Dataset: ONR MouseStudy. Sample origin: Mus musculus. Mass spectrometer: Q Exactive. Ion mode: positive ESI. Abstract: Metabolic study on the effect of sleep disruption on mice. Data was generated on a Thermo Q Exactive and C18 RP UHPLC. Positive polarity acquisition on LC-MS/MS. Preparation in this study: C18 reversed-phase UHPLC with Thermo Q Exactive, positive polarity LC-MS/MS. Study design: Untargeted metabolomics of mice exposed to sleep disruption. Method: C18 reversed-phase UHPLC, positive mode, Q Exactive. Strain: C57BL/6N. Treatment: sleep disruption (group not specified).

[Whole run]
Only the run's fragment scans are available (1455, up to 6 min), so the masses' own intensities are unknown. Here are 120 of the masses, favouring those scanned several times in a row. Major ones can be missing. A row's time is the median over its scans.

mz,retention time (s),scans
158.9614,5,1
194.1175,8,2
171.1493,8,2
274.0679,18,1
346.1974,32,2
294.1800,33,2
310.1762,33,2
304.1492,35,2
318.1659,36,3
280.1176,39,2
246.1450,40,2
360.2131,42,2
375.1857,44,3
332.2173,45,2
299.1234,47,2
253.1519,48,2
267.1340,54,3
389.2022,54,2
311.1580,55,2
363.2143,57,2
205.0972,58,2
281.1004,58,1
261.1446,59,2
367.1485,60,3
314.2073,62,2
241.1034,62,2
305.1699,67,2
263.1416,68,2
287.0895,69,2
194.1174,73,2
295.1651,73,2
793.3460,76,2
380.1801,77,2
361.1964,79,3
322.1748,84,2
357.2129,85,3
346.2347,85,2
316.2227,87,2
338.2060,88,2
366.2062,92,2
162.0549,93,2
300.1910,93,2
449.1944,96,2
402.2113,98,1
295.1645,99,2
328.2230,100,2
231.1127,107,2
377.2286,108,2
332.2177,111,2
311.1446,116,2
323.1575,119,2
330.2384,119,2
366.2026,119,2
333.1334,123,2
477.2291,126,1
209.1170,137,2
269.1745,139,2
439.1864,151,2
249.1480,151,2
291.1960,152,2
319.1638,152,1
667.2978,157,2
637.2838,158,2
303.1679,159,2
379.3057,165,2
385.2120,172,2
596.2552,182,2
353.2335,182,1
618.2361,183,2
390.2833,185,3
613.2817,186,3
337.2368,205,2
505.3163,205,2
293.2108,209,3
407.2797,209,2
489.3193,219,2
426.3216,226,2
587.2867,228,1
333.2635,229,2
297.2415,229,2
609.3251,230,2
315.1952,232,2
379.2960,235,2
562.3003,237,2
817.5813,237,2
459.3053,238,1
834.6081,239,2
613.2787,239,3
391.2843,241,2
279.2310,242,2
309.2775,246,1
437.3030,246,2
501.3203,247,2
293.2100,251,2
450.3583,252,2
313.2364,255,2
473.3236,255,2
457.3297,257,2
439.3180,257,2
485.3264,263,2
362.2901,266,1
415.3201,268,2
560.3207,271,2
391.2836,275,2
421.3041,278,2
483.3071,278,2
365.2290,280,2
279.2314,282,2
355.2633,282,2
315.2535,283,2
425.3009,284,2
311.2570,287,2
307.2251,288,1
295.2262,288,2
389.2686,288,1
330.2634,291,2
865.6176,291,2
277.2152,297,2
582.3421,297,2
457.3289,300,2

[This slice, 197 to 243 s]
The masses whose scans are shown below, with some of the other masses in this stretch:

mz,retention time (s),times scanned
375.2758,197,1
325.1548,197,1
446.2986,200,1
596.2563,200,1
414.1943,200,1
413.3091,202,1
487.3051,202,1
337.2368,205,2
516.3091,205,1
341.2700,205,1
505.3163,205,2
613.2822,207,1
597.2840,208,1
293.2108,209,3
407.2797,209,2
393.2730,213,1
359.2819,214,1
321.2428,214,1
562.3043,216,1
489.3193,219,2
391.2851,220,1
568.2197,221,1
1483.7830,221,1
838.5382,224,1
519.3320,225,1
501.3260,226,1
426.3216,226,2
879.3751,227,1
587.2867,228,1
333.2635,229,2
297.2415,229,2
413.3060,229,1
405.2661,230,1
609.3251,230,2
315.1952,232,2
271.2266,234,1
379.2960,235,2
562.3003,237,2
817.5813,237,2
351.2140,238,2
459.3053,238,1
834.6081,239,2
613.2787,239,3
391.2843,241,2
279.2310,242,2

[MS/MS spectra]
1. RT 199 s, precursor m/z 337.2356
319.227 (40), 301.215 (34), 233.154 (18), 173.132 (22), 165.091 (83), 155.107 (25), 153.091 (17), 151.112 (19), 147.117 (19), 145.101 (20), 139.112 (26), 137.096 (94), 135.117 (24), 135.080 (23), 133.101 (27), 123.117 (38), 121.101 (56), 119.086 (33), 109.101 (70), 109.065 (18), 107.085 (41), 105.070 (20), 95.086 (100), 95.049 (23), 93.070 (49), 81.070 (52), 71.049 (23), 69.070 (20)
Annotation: Precursor loses H2O to 319.227, 2 H2O to 301.215. Small ions: 173.132 C13H17+, 147.117 C11H15+, 145.101 C11H13+, 135.117 C10H15+, 123.117 C9H15+, 119.086 C9H11+, 109.101 C8H13+, 107.085 C8H11+, 105.070 C8H9+, 95.086 C7H11+, 93.070 C7H9+, 81.070 C6H9+, 71.049 C4H7O+, 69.070 C5H9+.

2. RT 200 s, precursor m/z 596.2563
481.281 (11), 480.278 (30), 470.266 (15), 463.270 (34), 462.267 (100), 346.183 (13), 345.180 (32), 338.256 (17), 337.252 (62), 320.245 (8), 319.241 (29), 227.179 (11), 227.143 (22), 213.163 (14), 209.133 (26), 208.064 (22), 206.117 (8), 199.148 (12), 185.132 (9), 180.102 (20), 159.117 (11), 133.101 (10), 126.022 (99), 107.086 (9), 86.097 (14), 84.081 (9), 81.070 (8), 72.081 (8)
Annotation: Tentatively 3-Sulfocholyltaurine, CC(CCC(=O)NCCS(=O)(=O)O)C1CCC2C3C(O)CC4CC(OS(=O)(=O)O)CCC4(C)C3CC(O)C12C or a related isomer (C26H45NO10S2, [M+H]+). Estimated probability 0.51.
Annotated peaks:
  m/z 72.081 C4H10N+
  m/z 81.070 C6H9+
  m/z 84.081 C5H10N+
  m/z 86.097 C5H12N+
  m/z 107.086 C8H11+
  m/z 126.022 C2H8NO3S+
  m/z 159.117 C12H15+
  m/z 180.102 C10H14NO2+
  m/z 185.132 C14H17+
  m/z 199.148 C15H19+
  m/z 206.117 C12H16NO2+
  m/z 208.064 C7H14NO4S+
  m/z 209.133 C16H17+
  m/z 213.163 C16H21+
  m/z 227.143 C16H19O+
  m/z 227.179 C17H23+
  m/z 319.241 C24H31+
  m/z 337.252 C24H33O+
  m/z 462.267 C22H40NO9+
Structure candidates for C26H45NO10S2 [M+H]+, most likely first:
  3-Sulfocholyltaurine, CC(CCC(=O)NCCS(=O)(=O)O)C1CCC2C3C(O)CC4CC(OS(=O)(=O)O)CCC4(C)C3CC(O)C12C: 0.14
  CC(CCC(=O)NCCS(=O)(=O)O)C1CCC2C3C(OS(=O)(=O)O)CC4CC(O)CCC4(C)C3CC(O)C12C: 0.06
  CC(CCC(=O)NCCS(=O)(=O)O)C1CCC2C3C(OS(=O)(=O)O)C(O)C4CC(O)CCC4(C)C3CCC12C: 0.03
  none of these: 0.77

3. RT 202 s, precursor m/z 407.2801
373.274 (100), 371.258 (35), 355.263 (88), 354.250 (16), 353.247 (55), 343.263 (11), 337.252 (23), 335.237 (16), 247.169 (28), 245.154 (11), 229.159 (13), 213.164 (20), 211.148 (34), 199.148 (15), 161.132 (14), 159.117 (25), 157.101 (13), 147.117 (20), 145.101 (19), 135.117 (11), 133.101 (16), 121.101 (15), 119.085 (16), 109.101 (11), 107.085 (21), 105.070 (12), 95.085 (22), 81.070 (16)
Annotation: Ion formula C24H39O5+; adduct and structure open. Estimated probability 1.00. Likely class: Steroids and steroid derivatives.
Annotated peaks:
  m/z 81.070 C6H9+
  m/z 95.085 C7H11+
  m/z 105.070 C8H9+
  m/z 107.085 C8H11+
  m/z 109.101 C8H13+
  m/z 119.085 C9H11+
  m/z 135.117 C10H15+
  m/z 145.101 C11H13+
  m/z 147.117 C11H15+
  m/z 157.101 C12H13+
  m/z 159.117 C12H15+
  m/z 161.132 C12H17+
  m/z 199.148 C15H19+
  m/z 211.148 C16H19+
  m/z 213.164 C16H21+
  m/z 229.159 C16H21O+
  m/z 245.154 C16H21O2+
  m/z 247.169 C16H23O2+
  m/z 335.237 C24H31O+
  m/z 343.263 C23H35O2+ (CH2O2 + H2O lost)
  m/z 353.247 C24H33O2+ (3 H2O lost)
  m/z 371.258 C24H35O3+ (2 H2O lost)

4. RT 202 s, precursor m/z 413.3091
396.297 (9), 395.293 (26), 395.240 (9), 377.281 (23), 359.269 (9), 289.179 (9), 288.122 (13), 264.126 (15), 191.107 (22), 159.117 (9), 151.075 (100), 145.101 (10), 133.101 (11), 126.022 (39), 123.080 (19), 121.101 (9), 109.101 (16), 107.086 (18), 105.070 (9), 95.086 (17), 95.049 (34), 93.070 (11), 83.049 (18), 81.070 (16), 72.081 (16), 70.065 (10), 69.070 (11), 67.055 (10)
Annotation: Small ions: 159.117 C12H15+, 145.101 C11H13+, 109.101 C8H13+, 107.086 C8H11+, 105.070 C8H9+, 95.086 C7H11+, 93.070 C7H9+, 81.070 C6H9+, 72.081 C4H10N+, 70.065 C4H8N+, 69.070 C5H9+, 67.055 C5H7+.

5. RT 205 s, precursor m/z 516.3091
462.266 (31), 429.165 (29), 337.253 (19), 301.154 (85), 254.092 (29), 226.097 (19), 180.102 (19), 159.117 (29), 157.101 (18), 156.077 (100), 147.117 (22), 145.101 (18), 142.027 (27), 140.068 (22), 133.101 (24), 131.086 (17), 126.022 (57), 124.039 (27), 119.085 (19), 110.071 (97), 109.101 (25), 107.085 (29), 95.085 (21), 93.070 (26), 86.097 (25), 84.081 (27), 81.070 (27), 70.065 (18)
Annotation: Small ions: 159.117 C12H15+, 157.101 C12H13+, 147.117 C11H15+, 145.101 C11H13+, 131.086 C10H11+, 119.085 C9H11+, 109.101 C8H13+, 107.085 C8H11+, 95.085 C7H11+, 93.070 C7H9+, 86.097 C5H12N+, 84.081 C5H10N+, 81.070 C6H9+, 70.065 C4H8N+. Often a marker: 86.097 (leucine or isoleucine immonium), 84.081 (lysine or pipecolate immonium), 70.065 (proline immonium); isomers are possible.

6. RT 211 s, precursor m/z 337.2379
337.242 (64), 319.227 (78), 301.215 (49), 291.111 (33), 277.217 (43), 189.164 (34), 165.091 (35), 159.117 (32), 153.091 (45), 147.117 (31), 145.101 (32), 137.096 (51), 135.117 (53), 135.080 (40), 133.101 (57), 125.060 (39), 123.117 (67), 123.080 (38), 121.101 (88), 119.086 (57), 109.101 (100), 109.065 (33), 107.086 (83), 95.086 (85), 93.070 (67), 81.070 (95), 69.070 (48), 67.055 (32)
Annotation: Precursor loses H2O to 319.227, 2 H2O to 301.215, C2H4O2 to 277.217. Small ions: 159.117 C12H15+, 147.117 C11H15+, 145.101 C11H13+, 135.117 C10H15+, 123.117 C9H15+, 119.086 C9H11+, 109.101 C8H13+, 107.086 C8H11+, 95.086 C7H11+, 93.070 C7H9+, 81.070 C6H9+, 69.070 C5H9+, 67.055 C5H7+.

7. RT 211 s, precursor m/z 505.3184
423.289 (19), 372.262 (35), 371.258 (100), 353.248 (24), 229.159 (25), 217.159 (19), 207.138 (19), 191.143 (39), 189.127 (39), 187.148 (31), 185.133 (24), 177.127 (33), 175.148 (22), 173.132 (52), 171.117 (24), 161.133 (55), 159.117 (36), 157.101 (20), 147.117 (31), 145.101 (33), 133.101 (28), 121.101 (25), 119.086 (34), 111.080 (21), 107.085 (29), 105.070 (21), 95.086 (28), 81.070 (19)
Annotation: Ion C29H45O7+, likely [M+H]+ of C29H44O7; structure open. This scan alone may not settle the call. Estimated probability 0.88.
Annotated peaks:
  m/z 81.070 C6H9+
  m/z 95.086 C7H11+
  m/z 105.070 C8H9+
  m/z 107.085 C8H11+
  m/z 111.080 C7H11O+
  m/z 119.086 C9H11+
  m/z 145.101 C11H13+
  m/z 147.117 C11H15+
  m/z 157.101 C12H13+
  m/z 159.117 C12H15+
  m/z 161.133 C12H17+
  m/z 171.117 C13H15+
  m/z 173.132 C13H17+
  m/z 175.148 C13H19+
  m/z 177.127 C12H17O+
  m/z 185.133 C14H17+
  m/z 187.148 C14H19+
  m/z 189.127 C13H17O+
  m/z 191.143 C13H19O+
  m/z 207.138 C13H19O2+
  m/z 217.159 C15H21O+
  m/z 229.159 C16H21O+
  m/z 353.248 C24H33O2+
  m/z 371.258 C24H35O3+
  m/z 423.289 C28H39O3+

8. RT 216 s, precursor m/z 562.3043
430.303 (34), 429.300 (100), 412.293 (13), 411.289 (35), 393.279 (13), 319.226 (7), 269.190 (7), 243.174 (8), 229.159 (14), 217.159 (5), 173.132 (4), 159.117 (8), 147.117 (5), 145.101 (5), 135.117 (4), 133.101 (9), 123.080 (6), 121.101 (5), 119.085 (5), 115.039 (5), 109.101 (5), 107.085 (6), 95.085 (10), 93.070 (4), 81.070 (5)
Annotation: Ion C27H48NO9S+, likely [M+NH4]+ of C27H44O9S; structure open.

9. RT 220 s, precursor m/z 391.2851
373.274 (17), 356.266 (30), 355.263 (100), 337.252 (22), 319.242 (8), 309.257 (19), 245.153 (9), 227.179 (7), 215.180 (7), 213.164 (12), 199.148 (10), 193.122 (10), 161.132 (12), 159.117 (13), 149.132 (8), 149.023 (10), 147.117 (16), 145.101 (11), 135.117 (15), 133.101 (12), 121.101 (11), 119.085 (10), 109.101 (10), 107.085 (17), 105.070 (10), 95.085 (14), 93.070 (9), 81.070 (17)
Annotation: [M+H]+ of C24H38O4; probably 12-Ketolithocholic acid, CC(CCC(=O)O)C1CCC2C3CCC4CC(O)CCC4(C)C3CC(=O)C12C or a near isomer. Estimated probability 0.81.
Annotated peaks:
  m/z 81.070 C6H9+
  m/z 93.070 C7H9+
  m/z 95.085 C7H11+
  m/z 105.070 C8H9+
  m/z 107.085 C8H11+
  m/z 109.101 C8H13+
  m/z 119.085 C9H11+
  m/z 135.117 C10H15+
  m/z 145.101 C11H13+
  m/z 147.117 C11H15+
  m/z 149.023 C8H5O3+
  m/z 149.132 C11H17+
  m/z 159.117 C12H15+
  m/z 161.132 C12H17+
  m/z 193.122 C12H17O2+
  m/z 199.148 C15H19+
  m/z 213.164 C16H21+
  m/z 215.180 C16H23+
  m/z 227.179 C17H23+
  m/z 245.153 C16H21O2+
  m/z 309.257 C23H33+
  m/z 319.242 C24H31+
  m/z 337.252 C24H33O+ (3 H2O lost)
  m/z 355.263 C24H35O2+ (2 H2O lost)
  m/z 373.274 C24H37O3+ (H2O lost)
Structure candidates for C24H38O4 [M+H]+, most likely first:
  12-Ketolithocholic acid, CC(CCC(=O)O)C1CCC2C3CCC4CC(O)CCC4(C)C3CC(=O)C12C: 0.29
  CC(CCC(=O)O)C1CCC2C3CCC4CCCCC4(C)C3C(=O)C(O)C12C: 0.07
  3beta-Hydroxy-11-oxo-5beta-cholan-24-oic Acid, CC(CCC(=O)O)C1CCC2C3CCC4CC(O)CCC4(C)C3C(=O)CC12C: 0.04
  3a,7k-chenodeoxy-cholic-acid, CC(CCC(=O)O)C1CCC2C3C(=O)CC4CC(O)CCC4(C)C3CCC12C: 0.04
  7beta-Hydroxy-12-oxo-5beta-cholan-24-oic Acid, CC(CCC(=O)O)C1CCC2C3C(O)CC4CCCCC4(C)C3CC(=O)C12C: 0.04
  none of these: 0.52

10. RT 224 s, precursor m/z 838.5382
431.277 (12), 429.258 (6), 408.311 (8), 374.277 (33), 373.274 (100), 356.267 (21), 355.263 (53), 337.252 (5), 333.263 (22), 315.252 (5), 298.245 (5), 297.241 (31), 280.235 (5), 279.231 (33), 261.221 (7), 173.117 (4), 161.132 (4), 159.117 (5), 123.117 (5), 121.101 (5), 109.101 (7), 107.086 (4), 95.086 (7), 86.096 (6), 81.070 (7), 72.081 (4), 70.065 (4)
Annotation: Small ions: 123.117 C9H15+, 109.101 C8H13+, 95.086 C7H11+, 86.096 C5H12N+, 81.070 C6H9+.

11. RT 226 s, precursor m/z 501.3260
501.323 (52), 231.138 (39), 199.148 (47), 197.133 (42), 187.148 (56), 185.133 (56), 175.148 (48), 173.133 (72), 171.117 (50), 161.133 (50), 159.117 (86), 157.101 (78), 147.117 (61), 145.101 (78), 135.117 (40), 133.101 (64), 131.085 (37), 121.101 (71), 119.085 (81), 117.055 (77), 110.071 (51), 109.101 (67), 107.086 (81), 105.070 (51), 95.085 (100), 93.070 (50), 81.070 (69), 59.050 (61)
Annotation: Formula candidates: C23H49O11+, score 0.61. Top candidate: [M+H]+ of C23H48O11. Under C23H49O11+: assigned ions: 231.138 C15H19O2+, 199.148 C15H19+, 197.133 C15H17+, 187.148 C14H19+, 185.133 C14H17+, 175.148 C13H19+, 173.133 C13H17+, 171.117 C13H15+, 161.133 C12H17+, 159.117 C12H15+, 157.101 C12H13+, 147.117 C11H15+, 145.101 C11H13+, 135.117 C10H15+, 131.085 C10H11+, 119.085 C9H11+, 117.055 C5H9O3+, 109.101 C8H13+, 107.086 C8H11+, 105.070 C8H9+, 95.085 C7H11+, 93.070 C7H9+, 81.070 C6H9+, 59.050 C3H7O+.

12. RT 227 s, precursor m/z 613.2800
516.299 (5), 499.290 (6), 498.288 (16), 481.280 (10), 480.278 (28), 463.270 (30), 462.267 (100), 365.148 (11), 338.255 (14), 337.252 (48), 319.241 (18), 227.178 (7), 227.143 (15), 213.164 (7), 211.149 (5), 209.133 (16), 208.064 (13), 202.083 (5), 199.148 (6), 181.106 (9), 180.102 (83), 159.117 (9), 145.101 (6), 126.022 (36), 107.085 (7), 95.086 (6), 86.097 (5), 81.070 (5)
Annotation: Tentatively 3-Sulfocholyltaurine, CC(CCC(=O)NCCS(=O)(=O)O)C1CCC2C3C(O)CC4CC(OS(=O)(=O)O)CCC4(C)C3CC(O)C12C or a related isomer (C26H45NO10S2, [M+NH4]+). Estimated probability 0.52.
Annotated peaks:
  m/z 81.070 C6H9+
  m/z 86.097 C5H12N+
  m/z 95.086 C7H11+
  m/z 107.085 C8H11+
  m/z 126.022 C2H8NO3S+
  m/z 145.101 C11H13+
  m/z 159.117 C12H15+
  m/z 180.102 C10H14NO2+
  m/z 199.148 C15H19+
  m/z 208.064 C7H14NO4S+
  m/z 211.149 C16H19+
  m/z 213.164 C16H21+
  m/z 227.143 C16H19O+
  m/z 462.267 C22H40NO9+
  m/z 516.299 C26H46NO7S+ (H3NO3S lost)
Structure candidates for C26H45NO10S2 [M+NH4]+, most likely first:
  3-Sulfocholyltaurine, CC(CCC(=O)NCCS(=O)(=O)O)C1CCC2C3C(O)CC4CC(OS(=O)(=O)O)CCC4(C)C3CC(O)C12C: 0.28
  CC(CCC(=O)NCCS(=O)(=O)O)C1CCC2C3C(OS(=O)(=O)O)CC4CC(O)CCC4(C)C3CC(O)C12C: 0.14
  CC(CCC(=O)NCCS(=O)(=O)O)C1CCC2C3C(O)CC4CC(O)CCC4(C)C3CC(OS(=O)(=O)O)C12C (in silico): 0.03
  none of these: 0.55

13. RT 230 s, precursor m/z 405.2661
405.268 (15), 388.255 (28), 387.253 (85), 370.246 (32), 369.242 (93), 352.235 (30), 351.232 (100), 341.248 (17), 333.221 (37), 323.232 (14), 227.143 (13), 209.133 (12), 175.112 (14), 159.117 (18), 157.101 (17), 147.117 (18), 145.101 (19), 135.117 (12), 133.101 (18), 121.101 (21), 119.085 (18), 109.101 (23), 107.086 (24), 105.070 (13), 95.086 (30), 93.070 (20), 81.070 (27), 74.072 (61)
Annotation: Ion C24H37O5+, likely [M+H]+ of C24H36O5; structure open. Estimated probability 0.82.
Annotated peaks:
  m/z 81.070 C6H9+
  m/z 93.070 C7H9+
  m/z 95.086 C7H11+
  m/z 105.070 C8H9+
  m/z 107.086 C8H11+
  m/z 109.101 C8H13+
  m/z 119.085 C9H11+
  m/z 135.117 C10H15+
  m/z 145.101 C11H13+
  m/z 147.117 C11H15+
  m/z 157.101 C12H13+
  m/z 159.117 C12H15+
  m/z 175.112 C12H15O+
  m/z 209.133 C16H17+
  m/z 227.143 C16H19O+
  m/z 333.221 C24H29O+
  m/z 341.248 C23H33O2+ (CH2O2 + H2O lost)
  m/z 351.232 C24H31O2+ (3 H2O lost)
  m/z 369.242 C24H33O3+ (2 H2O lost)
  m/z 387.253 C24H35O4+ (H2O lost)
Structure candidates for C24H36O5 [M+H]+, most likely first:
  12alpha-hydroxy-3,7-diketocholanic acid, CC(CCC(=O)O)C1CCC2C3C(=O)CC4CC(=O)CCC4(C)C3CC(O)C12C: 0.15
  3alpha,12alpha-Dihydroxy-6-oxo-5beta-chol-7-en-24-oic Acid, CC(CCC(=O)O)C1CCC2C3=CC(=O)C4CC(O)CCC4(C)C3CC(O)C21C: 0.09
  6,7-diketolithocholic acid, CC(CCC(=O)O)C1CCC2C3C(=O)C(=O)C4CC(O)CCC4(C)C3CCC12C: 0.04
  3alpha-Hydroxy-1,7-dioxo-5beta-cholan-24-oic Acid, CC(CCC(=O)O)C1CCC2C3C(=O)CC4CC(O)CC(=O)C4(C)C3CCC12C: 0.04
  2beta,3beta-Dihydroxy-6-oxo-5alpha-chol-7-en-24-oic acid, CC(CCC(=O)O)C1CCC2C3=CC(=O)C4CC(O)C(O)CC4(C)C3CCC21C: 0.03
  none of these: 0.65

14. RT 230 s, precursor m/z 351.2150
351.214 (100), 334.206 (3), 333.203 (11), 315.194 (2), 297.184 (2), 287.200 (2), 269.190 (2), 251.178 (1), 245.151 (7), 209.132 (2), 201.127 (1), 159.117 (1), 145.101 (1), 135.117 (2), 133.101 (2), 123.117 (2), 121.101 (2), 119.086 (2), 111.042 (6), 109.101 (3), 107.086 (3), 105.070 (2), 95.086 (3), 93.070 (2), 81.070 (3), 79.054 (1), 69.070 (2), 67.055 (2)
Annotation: Ion C20H31O5+, likely [M+H]+ of C20H30O5; structure open. This scan alone may not settle the call. Estimated probability 0.79.
Annotated peaks:
  m/z 67.055 C5H7+
  m/z 69.070 C5H9+
  m/z 79.054 C6H7+
  m/z 81.070 C6H9+
  m/z 93.070 C7H9+
  m/z 95.086 C7H11+
  m/z 105.070 C8H9+
  m/z 107.086 C8H11+
  m/z 109.101 C8H13+
  m/z 119.086 C9H11+
  m/z 123.117 C9H15+
  m/z 135.117 C10H15+
  m/z 145.101 C11H13+
  m/z 159.117 C12H15+
  m/z 201.127 C14H17O+
  m/z 251.178 C19H23+
  m/z 269.190 C19H25O+
  m/z 287.200 C19H27O2+ (CH2O2 + H2O lost)
  m/z 297.184 C20H25O2+ (3 H2O lost)
  m/z 315.194 C20H27O3+ (2 H2O lost)
  m/z 351.214 precursor

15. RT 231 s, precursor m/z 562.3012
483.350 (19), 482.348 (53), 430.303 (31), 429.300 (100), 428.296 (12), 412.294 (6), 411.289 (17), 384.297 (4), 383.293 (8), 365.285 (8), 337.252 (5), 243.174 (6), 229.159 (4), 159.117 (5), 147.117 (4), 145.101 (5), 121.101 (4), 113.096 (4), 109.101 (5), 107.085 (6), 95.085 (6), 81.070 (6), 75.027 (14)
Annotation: Best ion formula, uncertain: C27H48NO9S+. This scan alone may not settle the call.

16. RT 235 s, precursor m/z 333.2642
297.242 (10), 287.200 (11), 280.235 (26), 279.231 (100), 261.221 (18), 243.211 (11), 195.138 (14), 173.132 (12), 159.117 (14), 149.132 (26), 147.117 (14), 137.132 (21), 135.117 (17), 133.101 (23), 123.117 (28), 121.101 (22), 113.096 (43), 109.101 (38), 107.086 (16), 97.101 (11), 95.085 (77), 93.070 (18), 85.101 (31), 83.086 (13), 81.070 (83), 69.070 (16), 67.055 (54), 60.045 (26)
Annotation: Best ion formula, uncertain: C18H37O5+. Another ion of the same compound would help confirm this. Estimated probability 0.82.
Annotated peaks:
  m/z 67.055 C5H7+
  m/z 69.070 C5H9+
  m/z 81.070 C6H9+
  m/z 83.086 C6H11+
  m/z 85.101 C6H13+
  m/z 93.070 C7H9+
  m/z 95.085 C7H11+
  m/z 97.101 C7H13+
  m/z 107.086 C8H11+
  m/z 109.101 C8H13+
  m/z 113.096 C7H13O+
  m/z 123.117 C9H15+
  m/z 135.117 C10H15+
  m/z 137.132 C10H17+
  m/z 147.117 C11H15+
  m/z 149.132 C11H17+
  m/z 159.117 C12H15+
  m/z 173.132 C13H17+
  m/z 243.211 C18H27+
  m/z 261.221 C18H29O+
  m/z 279.231 C18H31O2+ (3 H2O lost)
  m/z 297.242 C18H33O3+ (2 H2O lost)

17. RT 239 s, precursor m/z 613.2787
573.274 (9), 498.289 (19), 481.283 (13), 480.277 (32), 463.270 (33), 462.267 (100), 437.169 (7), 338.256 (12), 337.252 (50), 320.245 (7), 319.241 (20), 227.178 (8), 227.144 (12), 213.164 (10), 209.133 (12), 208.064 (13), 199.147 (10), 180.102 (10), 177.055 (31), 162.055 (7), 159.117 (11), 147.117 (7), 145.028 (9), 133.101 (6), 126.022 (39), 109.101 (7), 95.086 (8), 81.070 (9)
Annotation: Tentatively 3-Sulfocholyltaurine, CC(CCC(=O)NCCS(=O)(=O)O)C1CCC2C3C(O)CC4CC(OS(=O)(=O)O)CCC4(C)C3CC(O)C12C or a related isomer (C26H45NO10S2, [M+NH4]+). Estimated probability 0.52.
Annotated peaks:
  m/z 81.070 C6H9+
  m/z 95.086 C7H11+
  m/z 109.101 C8H13+
  m/z 126.022 C2H8NO3S+
  m/z 145.028 C9H5O2+
  m/z 147.117 C11H15+
  m/z 159.117 C12H15+
  m/z 162.055 C9H8NO2+
  m/z 177.055 C10H9O3+
  m/z 180.102 C10H14NO2+
  m/z 199.147 C15H19+
  m/z 208.064 C7H14NO4S+
  m/z 213.164 C16H21+
  m/z 227.144 C16H19O+
  m/z 227.178 C17H23+
  m/z 462.267 C22H40NO9+
  m/z 498.289 C23H48NO6S2+
  m/z 573.274 C25H49O10S2+ (CN2 lost)
Structure candidates for C26H45NO10S2 [M+NH4]+, most likely first:
  3-Sulfocholyltaurine, CC(CCC(=O)NCCS(=O)(=O)O)C1CCC2C3C(O)CC4CC(OS(=O)(=O)O)CCC4(C)C3CC(O)C12C: 0.28
  CC(CCC(=O)NCCS(=O)(=O)O)C1CCC2C3C(OS(=O)(=O)O)CC4CC(O)CCC4(C)C3CC(O)C12C: 0.14
  CC(CCC(=O)NCCS(=O)(=O)O)C1CCC2C3C(O)CC4CC(O)CCC4(C)C3CC(OS(=O)(=O)O)C12C (in silico): 0.03
  none of these: 0.55

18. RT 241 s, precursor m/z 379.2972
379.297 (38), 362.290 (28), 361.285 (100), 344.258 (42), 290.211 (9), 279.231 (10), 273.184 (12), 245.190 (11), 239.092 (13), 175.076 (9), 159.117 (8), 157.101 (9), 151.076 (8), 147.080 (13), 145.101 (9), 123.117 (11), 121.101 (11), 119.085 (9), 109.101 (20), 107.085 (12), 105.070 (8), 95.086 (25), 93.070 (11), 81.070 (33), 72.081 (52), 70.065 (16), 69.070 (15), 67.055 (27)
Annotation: Best ion formula, uncertain: C22H39N2O3+. Estimated probability 0.79.
Annotated peaks:
  m/z 67.055 C5H7+
  m/z 69.070 C5H9+
  m/z 70.065 C4H8N+
  m/z 72.081 C4H10N+
  m/z 81.070 C6H9+
  m/z 93.070 C7H9+
  m/z 95.086 C7H11+
  m/z 105.070 C8H9+
  m/z 107.085 C8H11+
  m/z 109.101 C8H13+
  m/z 119.085 C9H11+
  m/z 123.117 C9H15+
  m/z 145.101 C11H13+
  m/z 147.080 C10H11O+
  m/z 151.076 C9H11O2+
  m/z 157.101 C12H13+
  m/z 159.117 C12H15+
  m/z 175.076 C11H11O2+
  m/z 245.190 C17H25O+
  m/z 279.231 C18H31O2+
  m/z 290.211 C18H28NO2+ (C4H11NO lost)
  m/z 344.258 C22H34NO2+ (H2O + NH3 lost)
  m/z 361.285 C22H37N2O2+ (H2O lost)
  m/z 379.297 precursor

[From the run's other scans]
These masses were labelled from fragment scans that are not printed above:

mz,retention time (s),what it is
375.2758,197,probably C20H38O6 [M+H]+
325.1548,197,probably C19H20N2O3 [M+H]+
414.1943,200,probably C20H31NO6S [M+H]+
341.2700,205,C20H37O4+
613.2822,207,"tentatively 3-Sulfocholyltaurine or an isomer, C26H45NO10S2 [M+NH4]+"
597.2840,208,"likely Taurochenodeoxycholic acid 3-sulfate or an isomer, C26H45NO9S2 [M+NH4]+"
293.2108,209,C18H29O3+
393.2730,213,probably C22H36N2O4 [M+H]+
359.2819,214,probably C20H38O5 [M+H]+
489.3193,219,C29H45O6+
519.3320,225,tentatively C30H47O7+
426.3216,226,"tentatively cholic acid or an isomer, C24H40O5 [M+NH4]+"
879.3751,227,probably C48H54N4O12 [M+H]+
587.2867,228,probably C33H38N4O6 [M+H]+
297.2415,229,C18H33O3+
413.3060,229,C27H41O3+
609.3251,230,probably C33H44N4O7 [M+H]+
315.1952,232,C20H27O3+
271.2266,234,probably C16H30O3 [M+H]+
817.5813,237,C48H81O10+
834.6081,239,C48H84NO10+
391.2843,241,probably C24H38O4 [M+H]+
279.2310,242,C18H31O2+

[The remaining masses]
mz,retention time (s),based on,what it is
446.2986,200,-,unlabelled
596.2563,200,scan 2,"tentatively 3-Sulfocholyltaurine or an isomer, C26H45NO10S2 [M+H]+"
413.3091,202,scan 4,unlabelled
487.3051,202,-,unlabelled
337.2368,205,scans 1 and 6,unlabelled
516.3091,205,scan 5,unlabelled
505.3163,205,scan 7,probably C29H44O7 [M+H]+
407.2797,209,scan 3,C24H39O5+
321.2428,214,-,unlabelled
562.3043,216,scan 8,probably C27H44O9S [M+NH4]+
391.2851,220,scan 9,"likely 12-Ketolithocholic acid or an isomer, C24H38O4 [M+H]+"
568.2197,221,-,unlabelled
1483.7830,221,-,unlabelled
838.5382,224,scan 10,unlabelled
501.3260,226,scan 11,unlabelled
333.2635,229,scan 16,tentatively C18H37O5+
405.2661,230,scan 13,probably C24H36O5 [M+H]+
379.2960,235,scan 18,tentatively C22H39N2O3+
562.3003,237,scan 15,tentatively C27H48NO9S+
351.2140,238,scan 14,probably C20H30O5 [M+H]+
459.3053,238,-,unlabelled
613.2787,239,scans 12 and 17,"tentatively 3-Sulfocholyltaurine or an isomer, C26H45NO10S2 [M+NH4]+"